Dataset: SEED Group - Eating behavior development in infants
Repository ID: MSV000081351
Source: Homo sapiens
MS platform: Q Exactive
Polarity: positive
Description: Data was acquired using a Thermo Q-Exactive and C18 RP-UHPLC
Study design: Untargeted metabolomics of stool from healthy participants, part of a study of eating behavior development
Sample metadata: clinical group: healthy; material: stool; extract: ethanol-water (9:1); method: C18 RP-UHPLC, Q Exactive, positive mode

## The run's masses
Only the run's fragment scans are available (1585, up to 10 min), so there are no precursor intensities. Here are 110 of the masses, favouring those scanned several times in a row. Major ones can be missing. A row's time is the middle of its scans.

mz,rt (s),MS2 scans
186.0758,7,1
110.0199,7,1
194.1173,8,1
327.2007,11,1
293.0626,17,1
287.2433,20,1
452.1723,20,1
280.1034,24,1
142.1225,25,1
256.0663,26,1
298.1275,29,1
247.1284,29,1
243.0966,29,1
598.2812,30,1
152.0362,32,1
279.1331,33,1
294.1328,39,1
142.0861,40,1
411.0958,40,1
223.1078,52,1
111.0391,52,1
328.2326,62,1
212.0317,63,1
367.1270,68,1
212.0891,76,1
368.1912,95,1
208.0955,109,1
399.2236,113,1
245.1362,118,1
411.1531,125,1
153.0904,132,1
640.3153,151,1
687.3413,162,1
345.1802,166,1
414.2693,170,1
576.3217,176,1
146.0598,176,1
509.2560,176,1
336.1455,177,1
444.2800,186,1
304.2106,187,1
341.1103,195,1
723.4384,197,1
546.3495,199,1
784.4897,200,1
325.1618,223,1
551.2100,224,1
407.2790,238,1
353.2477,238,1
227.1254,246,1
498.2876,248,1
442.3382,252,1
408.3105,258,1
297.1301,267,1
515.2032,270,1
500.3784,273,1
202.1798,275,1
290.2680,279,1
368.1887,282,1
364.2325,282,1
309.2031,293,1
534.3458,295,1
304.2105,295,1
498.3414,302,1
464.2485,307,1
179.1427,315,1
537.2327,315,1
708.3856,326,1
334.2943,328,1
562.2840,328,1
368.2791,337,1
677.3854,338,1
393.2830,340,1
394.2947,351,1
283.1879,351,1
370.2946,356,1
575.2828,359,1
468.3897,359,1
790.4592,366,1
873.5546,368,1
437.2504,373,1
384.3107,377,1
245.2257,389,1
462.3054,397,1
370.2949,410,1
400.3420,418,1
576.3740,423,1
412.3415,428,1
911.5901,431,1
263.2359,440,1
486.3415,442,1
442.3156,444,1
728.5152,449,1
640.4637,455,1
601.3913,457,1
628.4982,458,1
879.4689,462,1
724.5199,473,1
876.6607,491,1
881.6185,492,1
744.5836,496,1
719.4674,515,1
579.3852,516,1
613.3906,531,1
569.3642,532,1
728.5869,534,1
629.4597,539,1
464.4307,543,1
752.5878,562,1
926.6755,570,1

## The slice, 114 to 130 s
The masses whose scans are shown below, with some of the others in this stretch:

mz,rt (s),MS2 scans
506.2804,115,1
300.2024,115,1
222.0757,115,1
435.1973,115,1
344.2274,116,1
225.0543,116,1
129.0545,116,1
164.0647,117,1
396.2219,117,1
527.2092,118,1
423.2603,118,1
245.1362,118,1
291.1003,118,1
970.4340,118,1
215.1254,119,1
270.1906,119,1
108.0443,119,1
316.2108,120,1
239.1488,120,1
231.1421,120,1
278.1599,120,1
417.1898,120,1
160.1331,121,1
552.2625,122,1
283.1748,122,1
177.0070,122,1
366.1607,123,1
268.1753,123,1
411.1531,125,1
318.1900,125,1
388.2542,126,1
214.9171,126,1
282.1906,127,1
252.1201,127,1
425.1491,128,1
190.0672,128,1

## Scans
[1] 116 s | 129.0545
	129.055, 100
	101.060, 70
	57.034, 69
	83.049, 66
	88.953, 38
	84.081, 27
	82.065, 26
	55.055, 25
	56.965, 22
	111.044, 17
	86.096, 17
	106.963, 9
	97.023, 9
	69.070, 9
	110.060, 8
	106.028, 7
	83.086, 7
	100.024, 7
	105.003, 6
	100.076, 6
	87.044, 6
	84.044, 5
Mass differences fit H2O to 111.044, CO to 101.060, CH2O2 to 83.049, C2H2O3 to 55.055. Fragments with one fitting formula: 87.044 C4H7O2+, 84.044 C4H6NO+, 83.049 C5H7O+, 69.070 C5H9+, 57.034 C3H5O+, 55.055 C4H7+.

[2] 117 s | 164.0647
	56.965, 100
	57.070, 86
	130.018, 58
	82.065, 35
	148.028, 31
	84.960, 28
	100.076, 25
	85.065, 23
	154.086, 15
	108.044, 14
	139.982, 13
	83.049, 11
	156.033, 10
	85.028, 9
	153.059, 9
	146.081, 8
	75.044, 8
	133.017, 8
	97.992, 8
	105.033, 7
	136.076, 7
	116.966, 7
Unassigned.

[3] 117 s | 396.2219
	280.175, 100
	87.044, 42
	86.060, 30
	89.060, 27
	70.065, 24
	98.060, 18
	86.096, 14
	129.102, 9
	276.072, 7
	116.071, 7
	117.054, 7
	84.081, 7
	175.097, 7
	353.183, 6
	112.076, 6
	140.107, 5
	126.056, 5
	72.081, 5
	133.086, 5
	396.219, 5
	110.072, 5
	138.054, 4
Tentative formulas, best first: C17H34NO9+, score 0.70. Assuming C17H34NO9+: fragment formulas: 280.175 C12H26NO6+, 175.097 C8H15O4+, 117.054 C5H9O3+, 89.060 C4H9O2+, 87.044 C4H7O2+.

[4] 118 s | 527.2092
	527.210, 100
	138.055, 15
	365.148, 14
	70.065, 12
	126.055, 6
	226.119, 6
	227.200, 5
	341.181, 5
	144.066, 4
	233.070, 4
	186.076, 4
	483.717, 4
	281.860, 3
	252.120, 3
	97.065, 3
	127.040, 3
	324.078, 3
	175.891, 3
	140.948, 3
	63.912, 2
Tentative composition C20H35N2O14+. A better scan would help confirm this.
Possible structures for C20H34N2O14 [M+H]+ (probability):
- CC(=O)NC1C(OC2C(CO)OC(C=O)C2O)OC(CO)C(OC2OC(CO)C(O)C(O)C2N)C1O 18%
- CC(=O)NC1C(OC2C(CO)OC(OC3C(CO)OC(C=O)C3O)C(N)C2O)OC(CO)C(O)C1O 11%
- not listed 71%
Annotated peaks:
- 527.210 C20H35N2O14+ (precursor)
- 365.148 C18H23NO7+•
- 341.181 C14H29O9+
- 324.078 C7H18NO13+
- 233.070 C15H9N2O+
- 227.200 C14H27O2+
- 226.119 C12H18O4+•
- 186.076 C8H12NO4+
- 144.066 C6H10NO3+
- 138.055 C7H8NO2+
- 127.040 C6H7O3+
- 126.055 C6H8NO2+
- 97.065 C6H9O+
- 70.065 C4H8N+

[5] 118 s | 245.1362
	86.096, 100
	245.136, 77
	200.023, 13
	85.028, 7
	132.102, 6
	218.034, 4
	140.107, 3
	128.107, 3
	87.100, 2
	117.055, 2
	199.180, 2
Fragments with one fitting formula: 86.096 C5H12N+. Possible markers: 86.096 (leucine or isoleucine immonium).

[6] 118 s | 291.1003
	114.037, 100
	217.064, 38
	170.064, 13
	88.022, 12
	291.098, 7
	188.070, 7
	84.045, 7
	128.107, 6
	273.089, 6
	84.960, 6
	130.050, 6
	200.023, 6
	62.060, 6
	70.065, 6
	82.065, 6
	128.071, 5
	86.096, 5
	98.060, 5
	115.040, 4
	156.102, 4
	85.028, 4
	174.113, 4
Likely formula C11H18N2O5S ([M+H]+, ion C11H19N2O5S+).
Annotated peaks:
- 291.098 C11H19N2O5S+ (precursor)
- 273.089 C11H17N2O4S+ loss of H2O
- 217.064 C8H13N2O3S+ loss of C3H6O2
- 188.070 C11H10NO2+
- 170.064 C8H12NOS+
- 156.102 C8H14NO2+
- 130.050 C5H8NO3+
- 128.107 C7H14NO+
- 128.071 C6H10NO2+
- 114.037 C5H8NS+
- 98.060 C5H8NO+
- 88.022 C3H6NS+
- 86.096 C5H12N+
- 84.045 C4H6NO+
- 82.065 C5H8N+
- 70.065 C4H8N+
- 62.060 C2H8NO+

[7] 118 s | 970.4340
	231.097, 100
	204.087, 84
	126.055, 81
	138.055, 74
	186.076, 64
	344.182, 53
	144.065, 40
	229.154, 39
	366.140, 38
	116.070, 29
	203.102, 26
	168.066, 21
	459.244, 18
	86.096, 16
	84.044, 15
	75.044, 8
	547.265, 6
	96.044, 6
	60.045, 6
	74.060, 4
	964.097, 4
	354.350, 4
Fragments with one fitting formula: 168.066 C8H10NO3+, 144.065 C6H10NO3+, 138.055 C7H8NO2+, 126.055 C6H8NO2+, 116.070 C5H10NO2+, 86.096 C5H12N+, 84.044 C4H6NO+, 75.044 C3H7O2+, 60.045 C2H6NO+. Possible markers: 86.096 (leucine or isoleucine immonium).

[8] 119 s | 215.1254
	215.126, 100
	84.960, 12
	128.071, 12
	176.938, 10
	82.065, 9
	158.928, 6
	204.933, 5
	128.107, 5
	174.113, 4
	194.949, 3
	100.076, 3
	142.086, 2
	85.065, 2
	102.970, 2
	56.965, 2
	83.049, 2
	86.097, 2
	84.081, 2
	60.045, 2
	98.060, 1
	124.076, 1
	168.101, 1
Reads as inorganic or metal-containing ion. A better scan would help confirm this.

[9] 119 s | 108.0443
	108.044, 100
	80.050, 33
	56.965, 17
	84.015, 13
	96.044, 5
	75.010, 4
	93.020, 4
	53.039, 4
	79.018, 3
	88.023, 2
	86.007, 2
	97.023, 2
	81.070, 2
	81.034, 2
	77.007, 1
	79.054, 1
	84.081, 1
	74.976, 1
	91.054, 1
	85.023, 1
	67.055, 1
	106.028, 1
Likely formula C6H5NO ([M+H]+, ion C6H6NO+).
Annotated peaks:
- 108.044 C6H6NO+ (precursor)
- 93.020 C5H3NO+•
- 81.034 C5H5O+ loss of HCN
- 80.050 C5H6N+ loss of CO
- 79.018 C5H3O+ loss of CH3N
- 53.039 C4H5+ loss of C2HNO

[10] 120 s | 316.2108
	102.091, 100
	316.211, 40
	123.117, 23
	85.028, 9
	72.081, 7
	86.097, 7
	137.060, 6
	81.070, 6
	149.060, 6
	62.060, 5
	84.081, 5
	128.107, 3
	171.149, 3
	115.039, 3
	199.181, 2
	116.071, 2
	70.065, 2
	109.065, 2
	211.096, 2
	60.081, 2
Likely formula C16H29NO5 ([M+H]+, ion C16H30NO5+).
Possible structures for C16H29NO5 [M+H]+ (probability):
- CC1(C)CC(OC(=O)CCCC(=O)O)CC(C)(C)N1CCO (in silico) 5%
- COC(=O)CCC(=O)OCCN1C(C)(C)CC(O)CC1(C)C 3%
- COC(=O)CCC(=O)OC1CC(C)(C)N(CCO)C(C)(C)C1 (in silico) 3%
- not listed 89%
Annotated peaks:
- 316.211 C16H30NO5+ (precursor)
- 149.060 C9H9O2+
- 137.060 C8H9O2+
- 123.117 C9H15+
- 102.091 C5H12NO+
- 86.097 C5H12N+
- 85.028 C4H5O2+
- 84.081 C5H10N+
- 81.070 C6H9+
- 72.081 C4H10N+
- 62.060 C2H8NO+

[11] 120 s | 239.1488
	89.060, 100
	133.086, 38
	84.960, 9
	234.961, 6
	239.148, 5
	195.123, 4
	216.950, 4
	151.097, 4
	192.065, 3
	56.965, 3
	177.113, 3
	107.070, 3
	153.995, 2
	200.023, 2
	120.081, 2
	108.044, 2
Likely pentaethylene glycol, OCCOCCOCCOCCOCCO (C10H22O6, [M+H]+). Class: Organooxygen compounds.
Possible structures for C10H22O6 [M+H]+ (probability):
- pentaethylene glycol, OCCOCCOCCOCCOCCO 85%
- not listed 15%
Annotated peaks:
- 239.148 C10H23O6+ (precursor)
- 89.060 C4H9O2+ from *CCOCCO

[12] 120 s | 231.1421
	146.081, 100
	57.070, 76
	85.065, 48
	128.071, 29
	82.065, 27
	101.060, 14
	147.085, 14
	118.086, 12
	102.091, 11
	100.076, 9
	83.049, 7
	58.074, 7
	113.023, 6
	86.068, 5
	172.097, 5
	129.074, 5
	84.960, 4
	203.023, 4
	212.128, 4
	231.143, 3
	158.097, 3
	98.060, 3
Likely formula C11H19NO4 ([M+H]+, ion C11H20NO4+). The selected precursor is its M+1 isotope peak.

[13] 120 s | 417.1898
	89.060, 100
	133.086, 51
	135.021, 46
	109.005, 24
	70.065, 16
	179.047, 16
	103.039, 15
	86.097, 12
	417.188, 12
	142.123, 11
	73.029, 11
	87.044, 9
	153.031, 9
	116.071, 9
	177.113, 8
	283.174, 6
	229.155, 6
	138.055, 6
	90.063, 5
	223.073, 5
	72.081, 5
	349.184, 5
Fragments with one fitting formula: 116.071 C5H10NO2+, 103.039 C4H7O3+, 89.060 C4H9O2+, 87.044 C4H7O2+, 86.097 C5H12N+, 73.029 C3H5O2+, 70.065 C4H8N+. Possible markers: 89.060 (polyethylene glycol unit), 70.065 (proline immonium).

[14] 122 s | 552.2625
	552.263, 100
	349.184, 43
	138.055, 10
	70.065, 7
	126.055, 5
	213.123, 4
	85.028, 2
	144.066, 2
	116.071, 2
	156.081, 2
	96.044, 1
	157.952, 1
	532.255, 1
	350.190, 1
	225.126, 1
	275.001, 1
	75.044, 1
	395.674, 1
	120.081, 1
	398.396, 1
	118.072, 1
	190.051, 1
Mass differences fit C8H13NO5 to 349.184. Fragments with one fitting formula: 126.055 C6H8NO2+, 70.065 C4H8N+. Possible markers: 70.065 (proline immonium).

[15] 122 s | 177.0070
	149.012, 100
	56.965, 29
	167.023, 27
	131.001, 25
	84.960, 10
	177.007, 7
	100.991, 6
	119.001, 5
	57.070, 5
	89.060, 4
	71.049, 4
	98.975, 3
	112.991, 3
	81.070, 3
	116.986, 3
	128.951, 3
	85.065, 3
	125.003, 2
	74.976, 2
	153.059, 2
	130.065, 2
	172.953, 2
Probably not a sample metabolite as such: calcium adduct ion, CaC4H9O5+.

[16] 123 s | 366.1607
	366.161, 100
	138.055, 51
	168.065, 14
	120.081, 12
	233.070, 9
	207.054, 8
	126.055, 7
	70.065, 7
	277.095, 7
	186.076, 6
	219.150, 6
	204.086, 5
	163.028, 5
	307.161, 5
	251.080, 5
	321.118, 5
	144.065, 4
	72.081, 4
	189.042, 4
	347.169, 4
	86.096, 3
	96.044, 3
Fragments with one fitting formula: 144.065 C6H10NO3+, 120.081 C8H10N+, 86.096 C5H12N+, 72.081 C4H10N+, 70.065 C4H8N+. Possible markers: 120.081 (phenylalanine immonium).

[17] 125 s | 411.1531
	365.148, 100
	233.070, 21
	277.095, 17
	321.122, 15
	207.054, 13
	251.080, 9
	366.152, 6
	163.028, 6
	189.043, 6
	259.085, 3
Mass differences fit CH2O2 to 365.148. Tentative formulas, best first: C14H27N4O8S+, score 0.14.

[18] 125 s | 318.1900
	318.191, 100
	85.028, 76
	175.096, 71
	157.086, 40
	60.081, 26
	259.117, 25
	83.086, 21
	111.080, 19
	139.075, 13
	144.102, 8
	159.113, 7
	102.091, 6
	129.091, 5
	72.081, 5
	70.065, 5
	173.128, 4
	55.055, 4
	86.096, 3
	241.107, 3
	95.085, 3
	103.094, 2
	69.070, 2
A weak lead: CAR 8:1;O2, C15H27NO6, [M+H]+.
Annotated peaks:
- 318.191 C15H28NO6+ (precursor)
- 259.117 C12H19O6+ loss of C3H9N
- 241.107 C12H17O5+
- 175.096 C8H15O4+
- 157.086 C8H13O3+
- 144.102 C7H14NO2+
- 139.075 C8H11O2+
- 129.091 C7H13O2+
- 111.080 C7H11O+
- 102.091 C5H12NO+
- 86.096 C5H12N+
- 85.028 C4H5O2+
- 83.086 C6H11+
- 72.081 C4H10N+
- 70.065 C4H8N+
- 60.081 C3H10N+
- 55.055 C4H7+

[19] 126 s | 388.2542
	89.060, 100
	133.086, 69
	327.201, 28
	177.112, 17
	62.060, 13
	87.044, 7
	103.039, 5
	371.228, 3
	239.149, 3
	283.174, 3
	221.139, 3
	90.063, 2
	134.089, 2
Likely Octaethylene glycol, OCCOCCOCCOCCOCCOCCOCCOCCO (C16H34O9, [M+NH4]+).
Possible structures for C16H34O9 [M+NH4]+ (probability):
- Octaethylene glycol, OCCOCCOCCOCCOCCOCCOCCOCCO 88%
- not listed 12%
Annotated peaks:
- 327.201 C14H31O8+ from *OCCOCCOCCOCCOCCOCCOCCO
- 177.112 C8H17O4+ from *CCOCCOCCOCCO
- 103.039 C4H7O3+
- 89.060 C4H9O2+ from *CCOCCO
- 87.044 C4H7O2+

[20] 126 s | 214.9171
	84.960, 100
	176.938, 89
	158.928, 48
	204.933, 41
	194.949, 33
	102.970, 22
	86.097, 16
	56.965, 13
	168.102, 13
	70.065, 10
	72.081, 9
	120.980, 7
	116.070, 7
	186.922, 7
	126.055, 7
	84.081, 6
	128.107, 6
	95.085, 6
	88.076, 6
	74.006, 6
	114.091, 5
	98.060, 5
Reads as inorganic or metal-containing ion.

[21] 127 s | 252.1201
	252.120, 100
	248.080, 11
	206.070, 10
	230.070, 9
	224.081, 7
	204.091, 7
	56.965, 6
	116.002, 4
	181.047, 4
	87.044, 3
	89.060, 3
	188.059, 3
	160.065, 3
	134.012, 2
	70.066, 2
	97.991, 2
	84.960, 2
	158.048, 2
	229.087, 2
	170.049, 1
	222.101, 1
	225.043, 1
Tentative composition C11H19NNaO4+. Another ion of the same compound would help confirm this.

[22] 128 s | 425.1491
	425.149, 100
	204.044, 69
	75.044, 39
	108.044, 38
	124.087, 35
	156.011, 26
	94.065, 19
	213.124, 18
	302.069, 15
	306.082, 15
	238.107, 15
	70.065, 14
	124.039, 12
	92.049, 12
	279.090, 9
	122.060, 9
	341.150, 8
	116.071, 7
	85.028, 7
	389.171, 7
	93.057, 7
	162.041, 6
Likely formula C18H24N4O6S ([M+H]+, ion C18H25N4O6S+).
Possible structures for C18H24N4O6S [M+H]+ (probability):
- Cc1cc(C)nc(NS(=O)(=O)c2ccc(NC3OC(C)C(O)C(O)C3O)cc2)n1 (in silico) 21%
- not listed 79%
Annotated peaks:
- 425.149 C18H25N4O6S+ (precursor)
- 302.069 C12H16NO6S+
- 279.090 C12H15N4O2S+
- 238.107 C12H16NO4+
- 213.124 C10H17N2O3+
- 156.011 C6H6NO2S+
- 124.087 C6H10N3+
- 124.039 C6H6NO2+
- 122.060 C7H8NO+
- 116.071 C5H10NO2+
- 108.044 C6H6NO+
- 94.065 C6H8N+
- 92.049 C6H6N+
- 85.028 C4H5O2+
- 75.044 C3H7O2+
- 70.065 C4H8N+

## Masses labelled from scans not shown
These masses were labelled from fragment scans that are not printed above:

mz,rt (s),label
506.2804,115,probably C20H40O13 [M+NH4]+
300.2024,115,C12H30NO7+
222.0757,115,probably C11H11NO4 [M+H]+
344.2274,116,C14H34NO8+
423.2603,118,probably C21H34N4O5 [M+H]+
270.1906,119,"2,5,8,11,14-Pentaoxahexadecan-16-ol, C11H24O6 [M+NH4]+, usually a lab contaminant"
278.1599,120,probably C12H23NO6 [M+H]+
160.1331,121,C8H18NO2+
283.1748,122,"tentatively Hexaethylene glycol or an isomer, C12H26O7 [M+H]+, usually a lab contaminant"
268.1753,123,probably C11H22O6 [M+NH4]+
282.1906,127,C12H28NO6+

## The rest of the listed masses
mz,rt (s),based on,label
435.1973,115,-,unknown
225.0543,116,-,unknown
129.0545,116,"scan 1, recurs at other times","unknown (perhaps background, or a peak's tail)"
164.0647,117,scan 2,unknown
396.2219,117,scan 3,unknown
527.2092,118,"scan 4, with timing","tentatively C20H35N2O14+, though it may just be [M+K]+ of the molecule that gives 506.2804 (C20H40O13)"
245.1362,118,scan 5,unknown
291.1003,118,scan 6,probably C11H18N2O5S [M+H]+
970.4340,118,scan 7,unknown
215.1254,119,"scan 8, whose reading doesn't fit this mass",unknown
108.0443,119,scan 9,probably C6H5NO [M+H]+
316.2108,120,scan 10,probably C16H29NO5 [M+H]+
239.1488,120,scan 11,"likely pentaethylene glycol, C10H22O6 [M+H]+, usually a lab contaminant"
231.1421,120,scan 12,perhaps an isotope peak of C11H20NO4+
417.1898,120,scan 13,unknown
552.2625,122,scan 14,unknown
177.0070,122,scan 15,probably a calcium adduct ion
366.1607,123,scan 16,unknown
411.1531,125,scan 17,unknown
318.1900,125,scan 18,"tentatively CAR 8:1;O2, C15H27NO6 [M+H]+"
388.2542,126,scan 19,"likely Octaethylene glycol, C16H34O9 [M+NH4]+, usually a lab contaminant"
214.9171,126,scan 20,probably an inorganic or metal-containing ion
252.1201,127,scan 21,tentatively C11H19NNaO4+
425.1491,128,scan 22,probably C18H24N4O6S [M+H]+
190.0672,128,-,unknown